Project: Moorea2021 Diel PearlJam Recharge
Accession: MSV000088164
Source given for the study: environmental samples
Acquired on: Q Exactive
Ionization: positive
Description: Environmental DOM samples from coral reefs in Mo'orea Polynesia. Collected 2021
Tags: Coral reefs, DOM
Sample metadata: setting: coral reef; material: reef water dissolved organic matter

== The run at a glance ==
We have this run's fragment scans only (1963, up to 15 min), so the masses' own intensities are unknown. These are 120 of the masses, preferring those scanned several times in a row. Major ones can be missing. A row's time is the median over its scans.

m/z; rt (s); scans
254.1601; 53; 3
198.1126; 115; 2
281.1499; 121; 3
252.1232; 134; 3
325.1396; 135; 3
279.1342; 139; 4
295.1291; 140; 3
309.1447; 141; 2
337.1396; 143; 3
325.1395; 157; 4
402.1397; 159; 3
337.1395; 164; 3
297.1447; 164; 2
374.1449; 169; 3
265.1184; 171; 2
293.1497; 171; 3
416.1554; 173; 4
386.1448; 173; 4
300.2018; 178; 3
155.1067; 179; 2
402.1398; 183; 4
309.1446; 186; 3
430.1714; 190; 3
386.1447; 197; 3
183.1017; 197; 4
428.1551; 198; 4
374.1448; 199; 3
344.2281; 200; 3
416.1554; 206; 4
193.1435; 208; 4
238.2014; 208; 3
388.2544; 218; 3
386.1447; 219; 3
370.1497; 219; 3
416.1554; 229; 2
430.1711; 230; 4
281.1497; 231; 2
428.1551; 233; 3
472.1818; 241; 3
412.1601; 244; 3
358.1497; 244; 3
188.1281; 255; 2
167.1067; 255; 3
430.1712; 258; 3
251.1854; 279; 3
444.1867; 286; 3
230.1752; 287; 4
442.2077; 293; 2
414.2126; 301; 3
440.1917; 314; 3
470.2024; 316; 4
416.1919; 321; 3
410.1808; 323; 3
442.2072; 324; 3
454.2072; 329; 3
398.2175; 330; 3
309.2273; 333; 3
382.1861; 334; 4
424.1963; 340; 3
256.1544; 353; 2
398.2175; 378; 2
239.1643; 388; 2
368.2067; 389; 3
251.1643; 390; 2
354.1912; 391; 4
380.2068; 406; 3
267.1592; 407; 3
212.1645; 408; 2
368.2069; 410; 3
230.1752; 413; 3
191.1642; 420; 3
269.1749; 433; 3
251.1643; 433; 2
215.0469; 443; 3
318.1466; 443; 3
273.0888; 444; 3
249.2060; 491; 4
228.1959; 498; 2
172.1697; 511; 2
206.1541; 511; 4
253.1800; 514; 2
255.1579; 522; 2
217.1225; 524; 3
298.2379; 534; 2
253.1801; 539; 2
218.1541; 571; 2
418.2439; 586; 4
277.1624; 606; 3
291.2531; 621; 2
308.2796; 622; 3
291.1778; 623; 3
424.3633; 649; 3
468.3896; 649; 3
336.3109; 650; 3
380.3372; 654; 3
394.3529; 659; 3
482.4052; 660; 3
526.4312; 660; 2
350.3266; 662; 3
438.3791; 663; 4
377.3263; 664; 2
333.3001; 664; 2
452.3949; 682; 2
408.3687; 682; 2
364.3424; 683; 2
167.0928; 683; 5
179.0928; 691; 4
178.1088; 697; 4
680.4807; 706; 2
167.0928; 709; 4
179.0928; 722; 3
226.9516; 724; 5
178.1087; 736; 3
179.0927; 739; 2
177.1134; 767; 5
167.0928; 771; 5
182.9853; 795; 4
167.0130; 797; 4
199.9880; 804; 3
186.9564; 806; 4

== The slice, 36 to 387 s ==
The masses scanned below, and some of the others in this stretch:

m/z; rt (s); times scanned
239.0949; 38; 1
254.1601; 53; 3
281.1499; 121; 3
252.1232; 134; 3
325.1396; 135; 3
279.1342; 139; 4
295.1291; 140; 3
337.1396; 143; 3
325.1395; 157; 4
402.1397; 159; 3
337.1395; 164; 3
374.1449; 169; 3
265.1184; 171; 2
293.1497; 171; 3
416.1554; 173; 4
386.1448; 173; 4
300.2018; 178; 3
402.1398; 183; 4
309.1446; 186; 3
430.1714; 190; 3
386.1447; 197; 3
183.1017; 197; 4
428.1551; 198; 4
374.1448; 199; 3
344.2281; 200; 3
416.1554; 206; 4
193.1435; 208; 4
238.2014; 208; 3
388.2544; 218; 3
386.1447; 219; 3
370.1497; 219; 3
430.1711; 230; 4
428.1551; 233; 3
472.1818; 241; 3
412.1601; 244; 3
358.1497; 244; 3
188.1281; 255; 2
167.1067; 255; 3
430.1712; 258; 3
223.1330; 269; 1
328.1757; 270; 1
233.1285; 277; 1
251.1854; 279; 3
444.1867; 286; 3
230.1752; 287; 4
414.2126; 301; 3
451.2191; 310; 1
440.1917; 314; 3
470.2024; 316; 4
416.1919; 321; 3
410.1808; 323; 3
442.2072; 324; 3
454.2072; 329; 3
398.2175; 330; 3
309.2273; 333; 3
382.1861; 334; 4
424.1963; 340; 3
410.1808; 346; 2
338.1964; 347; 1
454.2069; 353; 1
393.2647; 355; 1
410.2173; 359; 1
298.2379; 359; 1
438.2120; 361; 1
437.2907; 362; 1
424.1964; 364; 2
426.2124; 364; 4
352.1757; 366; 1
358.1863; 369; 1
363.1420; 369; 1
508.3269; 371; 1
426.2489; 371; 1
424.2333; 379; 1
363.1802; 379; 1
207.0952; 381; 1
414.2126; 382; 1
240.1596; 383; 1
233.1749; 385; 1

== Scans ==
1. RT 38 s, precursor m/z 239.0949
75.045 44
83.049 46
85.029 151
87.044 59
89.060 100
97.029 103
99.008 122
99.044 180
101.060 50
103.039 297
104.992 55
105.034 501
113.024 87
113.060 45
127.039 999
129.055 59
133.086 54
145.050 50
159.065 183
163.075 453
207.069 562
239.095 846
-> C9H19O5S+ fits the precursor's mass; [M+H]+ of C9H18O5S. Structure not assigned.
Peaks: 239.095 precursor | 207.069 C8H15O4S+ | 159.065 C7H11O4+ | 145.050 C6H9O4+ | 133.086 C6H13O3+ | 129.055 C6H9O3+ | 127.039 C6H7O3+ | 113.060 C6H9O2+ | 113.024 C5H5O3+ | 105.034 C7H5O+ | 103.039 C4H7O3+ | 101.060 C5H9O2+ | 99.044 C5H7O2+ | 99.008 C4H3O3+ | 97.029 C5H5O2+ | 89.060 C4H9O2+ | 87.044 C4H7O2+ | 85.029 C4H5O2+ | 83.049 C5H7O+ | 75.045 C3H7O2+

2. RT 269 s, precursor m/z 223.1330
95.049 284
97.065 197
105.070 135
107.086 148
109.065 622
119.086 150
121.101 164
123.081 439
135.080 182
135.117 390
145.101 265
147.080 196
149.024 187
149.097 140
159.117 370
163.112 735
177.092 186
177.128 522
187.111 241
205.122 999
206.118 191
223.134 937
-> Level 3: related to the [M+H-H2O]+ ion of artemisinin, CC1CCC2C(C)C(=O)OC3OC4(C)CCC1C32OO4, with -C2H2O (-42.0106 Da). That gives C13H19O3+. The scaffold is a hypothesis.
Peaks: 223.134 precursor | 205.122 C13H17O2+ | 187.111 C13H15O+ | 177.128 C12H17O+ | 177.092 C11H13O2+ | 163.112 C11H15O+ | 159.117 C12H15+ | 149.097 C10H13O+ | 147.080 C10H11O+ | 145.101 C11H13+ | 135.117 C10H15+ | 135.080 C9H11O+ | 123.081 C8H11O+ | 121.101 C9H13+ | 119.086 C9H11+ | 109.065 C7H9O+ | 107.086 C8H11+ | 105.070 C8H9+ | 97.065 C6H9O+ | 95.049 C6H7O+

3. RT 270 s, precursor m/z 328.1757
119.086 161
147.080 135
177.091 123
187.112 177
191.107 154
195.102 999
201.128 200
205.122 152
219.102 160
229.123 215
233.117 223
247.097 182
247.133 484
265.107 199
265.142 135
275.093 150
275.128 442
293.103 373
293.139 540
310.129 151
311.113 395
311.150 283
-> C16H26NO6+; most likely C16H22O6 as [M+NH4]+. No structure assigned.
Peaks: 311.150 C16H23O6+ | 293.139 C16H21O5+ | 275.128 C16H19O4+ | 265.107 C14H17O5+ | 247.133 C15H19O3+ | 247.097 C14H15O4+ | 233.117 C14H17O3+ | 229.123 C15H17O2+ | 219.102 C13H15O3+ | 205.122 C13H17O2+ | 201.128 C14H17O+ | 195.102 C11H15O3+ | 191.107 C12H15O2+ | 187.112 C13H15O+ | 177.091 C11H13O2+ | 147.080 C10H11O+ | 119.086 C9H11+

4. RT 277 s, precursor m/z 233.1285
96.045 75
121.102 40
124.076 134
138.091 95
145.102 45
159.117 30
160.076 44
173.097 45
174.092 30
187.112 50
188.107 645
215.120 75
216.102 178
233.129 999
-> Composition C13H17N2O2+; not identified further.
Peaks: 233.129 precursor | 216.102 C13H14NO2+ | 188.107 C12H14NO+ | 174.092 C11H12NO+ | 173.097 C12H13O+ | 160.076 C10H10NO+ | 159.117 C12H15+ | 145.102 C11H13+ | 138.091 C8H12NO+ | 124.076 C7H10NO+ | 121.102 C9H13+ | 96.045 C5H6NO+

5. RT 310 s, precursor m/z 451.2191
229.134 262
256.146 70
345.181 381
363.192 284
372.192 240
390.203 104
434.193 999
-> Tentative composition C21H31N4O7+.
Peaks: 434.193 C21H28N3O7+ | 390.203 C20H28N3O5+ | 372.192 C20H26N3O4+ | 363.192 C19H27N2O5+ | 345.181 C19H25N2O4+ | 229.134 C14H17N2O+

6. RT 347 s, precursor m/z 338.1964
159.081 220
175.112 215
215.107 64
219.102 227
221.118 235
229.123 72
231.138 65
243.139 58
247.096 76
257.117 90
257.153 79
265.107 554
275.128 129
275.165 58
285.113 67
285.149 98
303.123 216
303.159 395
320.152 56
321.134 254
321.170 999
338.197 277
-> Composition C18H28NO5+; not identified further.
Peaks: 338.197 precursor | 321.170 C18H25O5+ | 303.159 C18H23O4+ | 285.149 C18H21O3+ | 275.165 C17H23O3+ | 275.128 C16H19O4+ | 265.107 C14H17O5+ | 257.153 C17H21O2+ | 257.117 C16H17O3+ | 243.139 C16H19O2+ | 231.138 C15H19O2+ | 229.123 C15H17O2+ | 221.118 C13H17O3+ | 219.102 C13H15O3+ | 175.112 C12H15O+ | 159.081 C11H11O+

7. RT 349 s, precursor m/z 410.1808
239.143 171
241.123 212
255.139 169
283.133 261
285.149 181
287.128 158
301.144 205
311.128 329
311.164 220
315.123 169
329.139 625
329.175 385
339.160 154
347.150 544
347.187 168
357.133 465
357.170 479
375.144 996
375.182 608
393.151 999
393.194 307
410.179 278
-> C20H28NO8+; most likely C20H24O8 as [M+NH4]+. No structure assigned.
Peaks: 410.179 precursor | 375.144 C20H23O7+ | 357.133 C20H21O6+ | 347.150 C19H23O6+ | 329.139 C19H21O5+ | 315.123 C18H19O5+ | 311.128 C19H19O4+ | 301.144 C18H21O4+ | 287.128 C17H19O4+ | 285.149 C18H21O3+ | 283.133 C18H19O3+ | 255.139 C17H19O2+ | 241.123 C16H17O2+ | 239.143 C17H19O+

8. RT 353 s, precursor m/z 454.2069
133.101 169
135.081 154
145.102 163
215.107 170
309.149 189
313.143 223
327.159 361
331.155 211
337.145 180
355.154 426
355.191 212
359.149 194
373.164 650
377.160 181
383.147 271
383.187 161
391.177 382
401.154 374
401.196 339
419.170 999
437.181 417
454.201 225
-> C22H32NO9+; most likely C22H28O9 as [M+NH4]+. No structure assigned.
Peaks: 437.181 C22H29O9+ | 419.170 C22H27O8+ | 377.160 C20H25O7+ | 373.164 C21H25O6+ | 359.149 C20H23O6+ | 355.154 C21H23O5+ | 337.145 C21H21O4+ | 331.155 C19H23O5+ | 327.159 C20H23O4+ | 313.143 C19H21O4+ | 309.149 C20H21O3+ | 215.107 C14H15O2+ | 145.102 C11H13+ | 135.081 C9H11O+ | 133.101 C10H13+

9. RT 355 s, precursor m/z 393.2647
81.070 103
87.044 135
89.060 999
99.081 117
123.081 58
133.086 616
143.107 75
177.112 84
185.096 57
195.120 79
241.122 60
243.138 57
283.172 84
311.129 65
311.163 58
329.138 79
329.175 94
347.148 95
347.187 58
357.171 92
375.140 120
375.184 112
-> Tentative composition C23H37O5+.
Peaks: 185.096 C13H13O+ | 143.107 C8H15O2+ | 123.081 C8H11O+ | 99.081 C6H11O+ | 87.044 C4H7O2+ | 81.070 C6H9+

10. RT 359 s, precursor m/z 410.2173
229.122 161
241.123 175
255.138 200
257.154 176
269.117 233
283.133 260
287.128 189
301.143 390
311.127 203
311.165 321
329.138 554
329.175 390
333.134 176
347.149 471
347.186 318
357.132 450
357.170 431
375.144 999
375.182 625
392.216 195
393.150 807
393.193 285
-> C21H32NO7+; most likely C21H28O7 as [M+NH4]+. No structure assigned.
Peaks: 375.182 C21H27O6+ | 357.170 C21H25O5+ | 347.186 C20H27O5+ | 347.149 C19H23O6+ | 333.134 C18H21O6+ | 329.175 C20H25O4+ | 329.138 C19H21O5+ | 311.165 C20H23O3+ | 311.127 C19H19O4+ | 301.143 C18H21O4+ | 283.133 C18H19O3+ | 257.154 C17H21O2+ | 229.122 C15H17O2+

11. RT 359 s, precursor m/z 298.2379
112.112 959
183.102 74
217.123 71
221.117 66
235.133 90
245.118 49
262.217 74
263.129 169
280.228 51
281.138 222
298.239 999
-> Tentative composition C17H32NO3+.
Peaks: 298.239 precursor | 280.228 C17H30NO2+ | 262.217 C17H28NO+ | 183.102 C10H15O3+ | 112.112 C7H14N+

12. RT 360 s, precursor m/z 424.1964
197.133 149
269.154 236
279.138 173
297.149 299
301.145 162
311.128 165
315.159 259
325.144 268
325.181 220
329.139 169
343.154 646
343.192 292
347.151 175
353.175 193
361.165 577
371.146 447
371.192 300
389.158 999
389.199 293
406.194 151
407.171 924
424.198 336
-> C21H30NO8+; most likely C21H26O8 as [M+NH4]+. No structure assigned.
Peaks: 424.198 precursor | 407.171 C21H27O8+ | 361.165 C20H25O6+ | 343.154 C20H23O5+ | 329.139 C19H21O5+ | 325.144 C20H21O4+ | 315.159 C19H23O4+ | 311.128 C19H19O4+ | 301.145 C18H21O4+ | 297.149 C19H21O3+ | 279.138 C19H19O2+ | 269.154 C18H21O2+ | 197.133 C15H17+

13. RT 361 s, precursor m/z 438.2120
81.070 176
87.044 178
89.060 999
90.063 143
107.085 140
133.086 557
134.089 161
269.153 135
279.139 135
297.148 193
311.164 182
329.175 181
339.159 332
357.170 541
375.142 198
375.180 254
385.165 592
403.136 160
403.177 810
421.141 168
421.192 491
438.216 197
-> C22H32NO8+; most likely C22H28O8 as [M+NH4]+. No structure assigned.
Peaks: 438.216 precursor | 385.165 C22H25O6+ | 375.180 C21H27O6+ | 357.170 C21H25O5+ | 339.159 C21H23O4+ | 329.175 C20H25O4+ | 311.164 C20H23O3+ | 297.148 C19H21O3+ | 279.139 C19H19O2+ | 133.086 C6H13O3+ | 107.085 C8H11+ | 89.060 C4H9O2+ | 87.044 C4H7O2+ | 81.070 C6H9+

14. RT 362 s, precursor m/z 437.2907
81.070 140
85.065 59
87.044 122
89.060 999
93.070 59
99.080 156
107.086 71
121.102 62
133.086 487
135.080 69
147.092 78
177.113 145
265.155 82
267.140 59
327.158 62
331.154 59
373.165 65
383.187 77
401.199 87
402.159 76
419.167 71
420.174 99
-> By mass alone: 147.092 C9H11N2+, 133.086 C6H13O3+, 121.102 C9H13+, 107.086 C8H11+, 99.080 C6H11O+, 93.070 C7H9+, 89.060 C4H9O2+, 87.044 C4H7O2+, 85.065 C5H9O+, 81.070 C6H9+. Possible markers: 133.086 (polyethylene glycol unit), 89.060 (polyethylene glycol unit). Tentative formulas, best first: C25H41O6+, score 0.36. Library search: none.

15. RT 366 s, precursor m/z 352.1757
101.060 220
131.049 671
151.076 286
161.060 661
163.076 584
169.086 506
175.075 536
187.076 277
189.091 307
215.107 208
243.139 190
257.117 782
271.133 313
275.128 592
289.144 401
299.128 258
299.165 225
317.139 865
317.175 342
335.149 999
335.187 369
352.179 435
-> C18H26NO6+; most likely C18H22O6 as [M+NH4]+. No structure assigned.
Peaks: 352.179 precursor | 335.149 C18H23O6+ | 317.139 C18H21O5+ | 299.128 C18H19O4+ | 289.144 C17H21O4+ | 275.128 C16H19O4+ | 271.133 C17H19O3+ | 257.117 C16H17O3+ | 243.139 C16H19O2+ | 215.107 C14H15O2+ | 189.091 C12H13O2+ | 187.076 C12H11O2+ | 175.075 C11H11O2+ | 169.086 C9H13O3+ | 163.076 C10H11O2+ | 161.060 C10H9O2+ | 151.076 C9H11O2+ | 131.049 C9H7O+ | 101.060 C5H9O2+

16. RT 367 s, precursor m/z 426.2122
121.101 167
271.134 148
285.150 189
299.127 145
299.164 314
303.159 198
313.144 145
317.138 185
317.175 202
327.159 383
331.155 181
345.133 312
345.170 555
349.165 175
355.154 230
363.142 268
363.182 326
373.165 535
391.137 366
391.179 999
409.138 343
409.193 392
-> C21H32NO8+; most likely C21H28O8 as [M+NH4]+. No structure assigned.
Peaks: 373.165 C21H25O6+ | 355.154 C21H23O5+ | 349.165 C19H25O6+ | 345.170 C20H25O5+ | 345.133 C19H21O6+ | 331.155 C19H23O5+ | 327.159 C20H23O4+ | 317.175 C19H25O4+ | 317.138 C18H21O5+ | 313.144 C19H21O4+ | 303.159 C18H23O4+ | 299.164 C19H23O3+ | 299.127 C18H19O4+ | 285.150 C18H21O3+ | 121.101 C9H13+

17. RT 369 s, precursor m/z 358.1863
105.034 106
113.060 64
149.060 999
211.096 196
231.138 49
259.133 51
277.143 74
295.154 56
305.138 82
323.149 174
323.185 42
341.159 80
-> C17H28NO7+; most likely C17H24O7 as [M+NH4]+. No structure assigned. Likely class: Benzene and substituted derivatives.
Peaks: 341.159 C17H25O7+ | 323.149 C17H23O6+ | 305.138 C17H21O5+ | 295.154 C16H23O5+ | 277.143 C16H21O4+ | 259.133 C16H19O3+ | 231.138 C15H19O2+ | 211.096 C11H15O4+ | 149.060 C9H9O2+ | 113.060 C6H9O2+ | 105.034 C7H5O+

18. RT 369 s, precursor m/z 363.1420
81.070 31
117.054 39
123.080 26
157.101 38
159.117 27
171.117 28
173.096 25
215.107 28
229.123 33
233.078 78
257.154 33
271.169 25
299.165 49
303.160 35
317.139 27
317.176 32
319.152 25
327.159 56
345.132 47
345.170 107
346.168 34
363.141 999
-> Comes out with scan 17, and together they fit one molecule, C17H24O7, as [M+NH4]+ there and [M+Na]+ here. The ion is then C17H24NaO7+.
Peaks: 363.141 precursor | 345.132 C17H22NaO6+ | 319.152 C16H24NaO5+ | 233.078 C11H14NaO4+ | 229.123 C15H17O2+ | 215.107 C14H15O2+ | 173.096 C12H13O+ | 171.117 C13H15+ | 159.117 C12H15+ | 157.101 C12H13+ | 123.080 C8H11O+ | 117.054 C5H9O3+ | 81.070 C6H9+

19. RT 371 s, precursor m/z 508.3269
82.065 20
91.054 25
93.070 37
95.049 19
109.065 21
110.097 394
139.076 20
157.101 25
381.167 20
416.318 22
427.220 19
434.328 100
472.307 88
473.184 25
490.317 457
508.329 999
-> Composition C28H46NO7+; not identified further.
Peaks: 508.329 precursor | 490.317 C28H44NO6+ | 472.307 C28H42NO5+ | 434.328 C26H44NO4+ | 157.101 C12H13+ | 139.076 C8H11O2+ | 110.097 C7H12N+ | 109.065 C7H9O+ | 95.049 C6H7O+ | 93.070 C7H9+ | 91.054 C7H7+ | 82.065 C5H8N+

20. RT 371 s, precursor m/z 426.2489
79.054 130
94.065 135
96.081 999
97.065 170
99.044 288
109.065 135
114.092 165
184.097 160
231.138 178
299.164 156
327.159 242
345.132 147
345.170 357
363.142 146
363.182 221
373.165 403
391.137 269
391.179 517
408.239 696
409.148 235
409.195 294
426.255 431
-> Tentative composition C22H36NO7+. This scan alone may not settle the call.
Peaks: 408.239 C22H34NO6+ | 363.182 C20H27O6+ | 345.170 C20H25O5+ | 327.159 C20H23O4+ | 299.164 C19H23O3+ | 231.138 C15H19O2+ | 184.097 C9H14NO3+ | 114.092 C6H12NO+ | 109.065 C7H9O+ | 99.044 C5H7O2+ | 97.065 C6H9O+ | 96.081 C6H10N+ | 94.065 C6H8N+ | 79.054 C6H7+

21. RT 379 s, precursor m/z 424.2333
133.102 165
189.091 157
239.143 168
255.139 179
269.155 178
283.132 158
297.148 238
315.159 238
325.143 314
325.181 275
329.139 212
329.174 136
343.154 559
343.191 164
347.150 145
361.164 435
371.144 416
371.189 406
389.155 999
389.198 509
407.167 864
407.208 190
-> C22H34NO7+; most likely C22H30O7 as [M+NH4]+. No structure assigned.
Peaks: 407.208 C22H31O7+ | 361.164 C20H25O6+ | 347.150 C19H23O6+ | 343.191 C21H27O4+ | 343.154 C20H23O5+ | 329.139 C19H21O5+ | 325.181 C21H25O3+ | 325.143 C20H21O4+ | 315.159 C19H23O4+ | 297.148 C19H21O3+ | 189.091 C12H13O2+ | 133.102 C10H13+

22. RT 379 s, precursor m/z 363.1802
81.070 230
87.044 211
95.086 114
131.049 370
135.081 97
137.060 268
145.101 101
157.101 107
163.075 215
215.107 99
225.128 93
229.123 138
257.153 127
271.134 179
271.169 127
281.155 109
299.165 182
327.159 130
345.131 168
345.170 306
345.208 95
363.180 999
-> Composition C20H27O6+; not identified further.
Peaks: 363.180 precursor | 345.170 C20H25O5+ | 327.159 C20H23O4+ | 299.165 C19H23O3+ | 271.169 C18H23O2+ | 271.134 C17H19O3+ | 257.153 C17H21O2+ | 229.123 C15H17O2+ | 225.128 C16H17O+ | 215.107 C14H15O2+ | 163.075 C10H11O2+ | 157.101 C12H13+ | 145.101 C11H13+ | 137.060 C8H9O2+ | 135.081 C9H11O+ | 131.049 C9H7O+ | 95.086 C7H11+ | 87.044 C4H7O2+ | 81.070 C6H9+

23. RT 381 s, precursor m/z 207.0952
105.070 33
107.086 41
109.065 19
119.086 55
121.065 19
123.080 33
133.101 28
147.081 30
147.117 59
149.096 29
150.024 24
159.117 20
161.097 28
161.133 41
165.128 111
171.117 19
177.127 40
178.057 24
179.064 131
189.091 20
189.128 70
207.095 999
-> Tentative composition C11H15N2S+.

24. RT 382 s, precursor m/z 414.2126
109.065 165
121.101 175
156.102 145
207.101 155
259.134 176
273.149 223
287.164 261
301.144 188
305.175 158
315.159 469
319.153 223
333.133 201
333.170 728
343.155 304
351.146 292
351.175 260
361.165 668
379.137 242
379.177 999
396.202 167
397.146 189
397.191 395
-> C20H32NO8+; most likely C20H28O8 as [M+NH4]+. No structure assigned.
Peaks: 396.202 C20H30NO7+ | 361.165 C20H25O6+ | 343.155 C20H23O5+ | 333.170 C19H25O5+ | 333.133 C18H21O6+ | 319.153 C18H23O5+ | 315.159 C19H23O4+ | 305.175 C18H25O4+ | 301.144 C18H21O4+ | 287.164 C18H23O3+ | 273.149 C17H21O3+ | 207.101 C12H15O3+ | 156.102 C8H14NO2+ | 121.101 C9H13+ | 109.065 C7H9O+

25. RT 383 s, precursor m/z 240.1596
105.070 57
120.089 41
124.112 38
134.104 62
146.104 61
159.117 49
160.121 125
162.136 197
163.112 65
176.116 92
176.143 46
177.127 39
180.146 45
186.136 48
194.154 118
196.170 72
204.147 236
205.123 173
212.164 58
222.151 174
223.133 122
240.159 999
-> Composition C13H22NO3+; not identified further.

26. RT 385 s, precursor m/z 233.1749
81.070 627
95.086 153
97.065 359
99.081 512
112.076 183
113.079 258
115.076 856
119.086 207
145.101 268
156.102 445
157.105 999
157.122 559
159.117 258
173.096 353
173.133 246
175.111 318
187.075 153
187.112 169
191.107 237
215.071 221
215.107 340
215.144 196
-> Composition C12H25O4+; not identified further. This scan alone may not settle the call.

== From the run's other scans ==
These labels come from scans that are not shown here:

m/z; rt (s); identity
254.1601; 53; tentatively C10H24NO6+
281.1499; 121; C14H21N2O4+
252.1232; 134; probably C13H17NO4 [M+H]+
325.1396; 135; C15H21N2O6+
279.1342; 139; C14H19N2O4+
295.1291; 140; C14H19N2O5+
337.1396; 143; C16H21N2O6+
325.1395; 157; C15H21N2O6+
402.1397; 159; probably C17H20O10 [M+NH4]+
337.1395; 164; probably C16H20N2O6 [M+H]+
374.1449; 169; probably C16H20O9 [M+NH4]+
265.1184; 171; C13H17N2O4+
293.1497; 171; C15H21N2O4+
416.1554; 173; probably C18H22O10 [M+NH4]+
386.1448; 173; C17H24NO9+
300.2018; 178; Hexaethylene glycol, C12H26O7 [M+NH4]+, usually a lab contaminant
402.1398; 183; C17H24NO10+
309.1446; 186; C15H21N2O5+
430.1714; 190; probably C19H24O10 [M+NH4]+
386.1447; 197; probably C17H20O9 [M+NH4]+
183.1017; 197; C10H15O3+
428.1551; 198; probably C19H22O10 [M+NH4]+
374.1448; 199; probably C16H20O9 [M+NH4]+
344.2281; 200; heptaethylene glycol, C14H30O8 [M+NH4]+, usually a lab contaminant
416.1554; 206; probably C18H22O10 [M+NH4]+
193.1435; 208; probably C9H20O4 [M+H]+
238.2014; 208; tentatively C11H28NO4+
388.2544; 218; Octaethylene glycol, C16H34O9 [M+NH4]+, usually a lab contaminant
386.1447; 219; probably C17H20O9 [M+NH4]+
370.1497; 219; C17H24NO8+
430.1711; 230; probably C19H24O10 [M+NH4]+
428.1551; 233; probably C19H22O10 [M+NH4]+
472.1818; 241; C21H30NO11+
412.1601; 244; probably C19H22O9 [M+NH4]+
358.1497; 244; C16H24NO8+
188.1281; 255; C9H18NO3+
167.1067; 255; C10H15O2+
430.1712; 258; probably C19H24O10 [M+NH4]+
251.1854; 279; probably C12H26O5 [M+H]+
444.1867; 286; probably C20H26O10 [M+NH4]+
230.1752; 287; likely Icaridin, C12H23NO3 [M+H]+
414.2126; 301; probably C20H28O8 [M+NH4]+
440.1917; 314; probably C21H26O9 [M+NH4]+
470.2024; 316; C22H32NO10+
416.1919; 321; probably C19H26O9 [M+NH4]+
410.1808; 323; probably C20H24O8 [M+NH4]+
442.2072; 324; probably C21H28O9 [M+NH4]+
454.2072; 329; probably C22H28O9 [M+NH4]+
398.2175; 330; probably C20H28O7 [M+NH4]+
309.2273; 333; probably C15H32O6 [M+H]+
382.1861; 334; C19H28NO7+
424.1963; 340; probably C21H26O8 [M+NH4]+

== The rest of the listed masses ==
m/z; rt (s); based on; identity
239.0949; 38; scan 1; probably C9H18O5S [M+H]+
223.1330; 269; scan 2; C13H19O3+
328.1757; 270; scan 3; probably C16H22O6 [M+NH4]+
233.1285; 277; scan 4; C13H17N2O2+
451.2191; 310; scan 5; tentatively C21H31N4O7+
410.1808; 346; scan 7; probably C20H24O8 [M+NH4]+
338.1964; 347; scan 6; C18H28NO5+
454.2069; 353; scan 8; probably C22H28O9 [M+NH4]+
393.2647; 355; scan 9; tentatively C23H37O5+
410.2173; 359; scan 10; probably C21H28O7 [M+NH4]+
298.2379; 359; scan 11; tentatively C17H32NO3+
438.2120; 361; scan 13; probably C22H28O8 [M+NH4]+
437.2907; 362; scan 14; no label
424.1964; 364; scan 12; probably C21H26O8 [M+NH4]+
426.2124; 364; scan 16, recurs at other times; probably C21H28O8 [M+NH4]+ (perhaps background, or a peak's tail)
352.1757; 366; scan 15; probably C18H22O6 [M+NH4]+
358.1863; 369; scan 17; probably C17H24O7 [M+NH4]+
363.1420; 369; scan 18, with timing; probably [M+Na]+ of the molecule that gives 358.1863 (C17H24O7)
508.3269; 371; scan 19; C28H46NO7+
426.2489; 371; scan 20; tentatively C22H36NO7+
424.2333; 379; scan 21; probably C22H30O7 [M+NH4]+
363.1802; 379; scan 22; C20H27O6+
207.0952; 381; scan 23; tentatively C11H15N2S+
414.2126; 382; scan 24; probably C20H28O8 [M+NH4]+
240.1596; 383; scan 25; probably C13H22NO3+
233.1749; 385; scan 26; probably C12H25O4+

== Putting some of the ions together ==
- At 369 s, 2 masses probably come from one molecule, C17H24O7: 358.1863 [M+NH4]+ and 363.1420 [M+Na]+.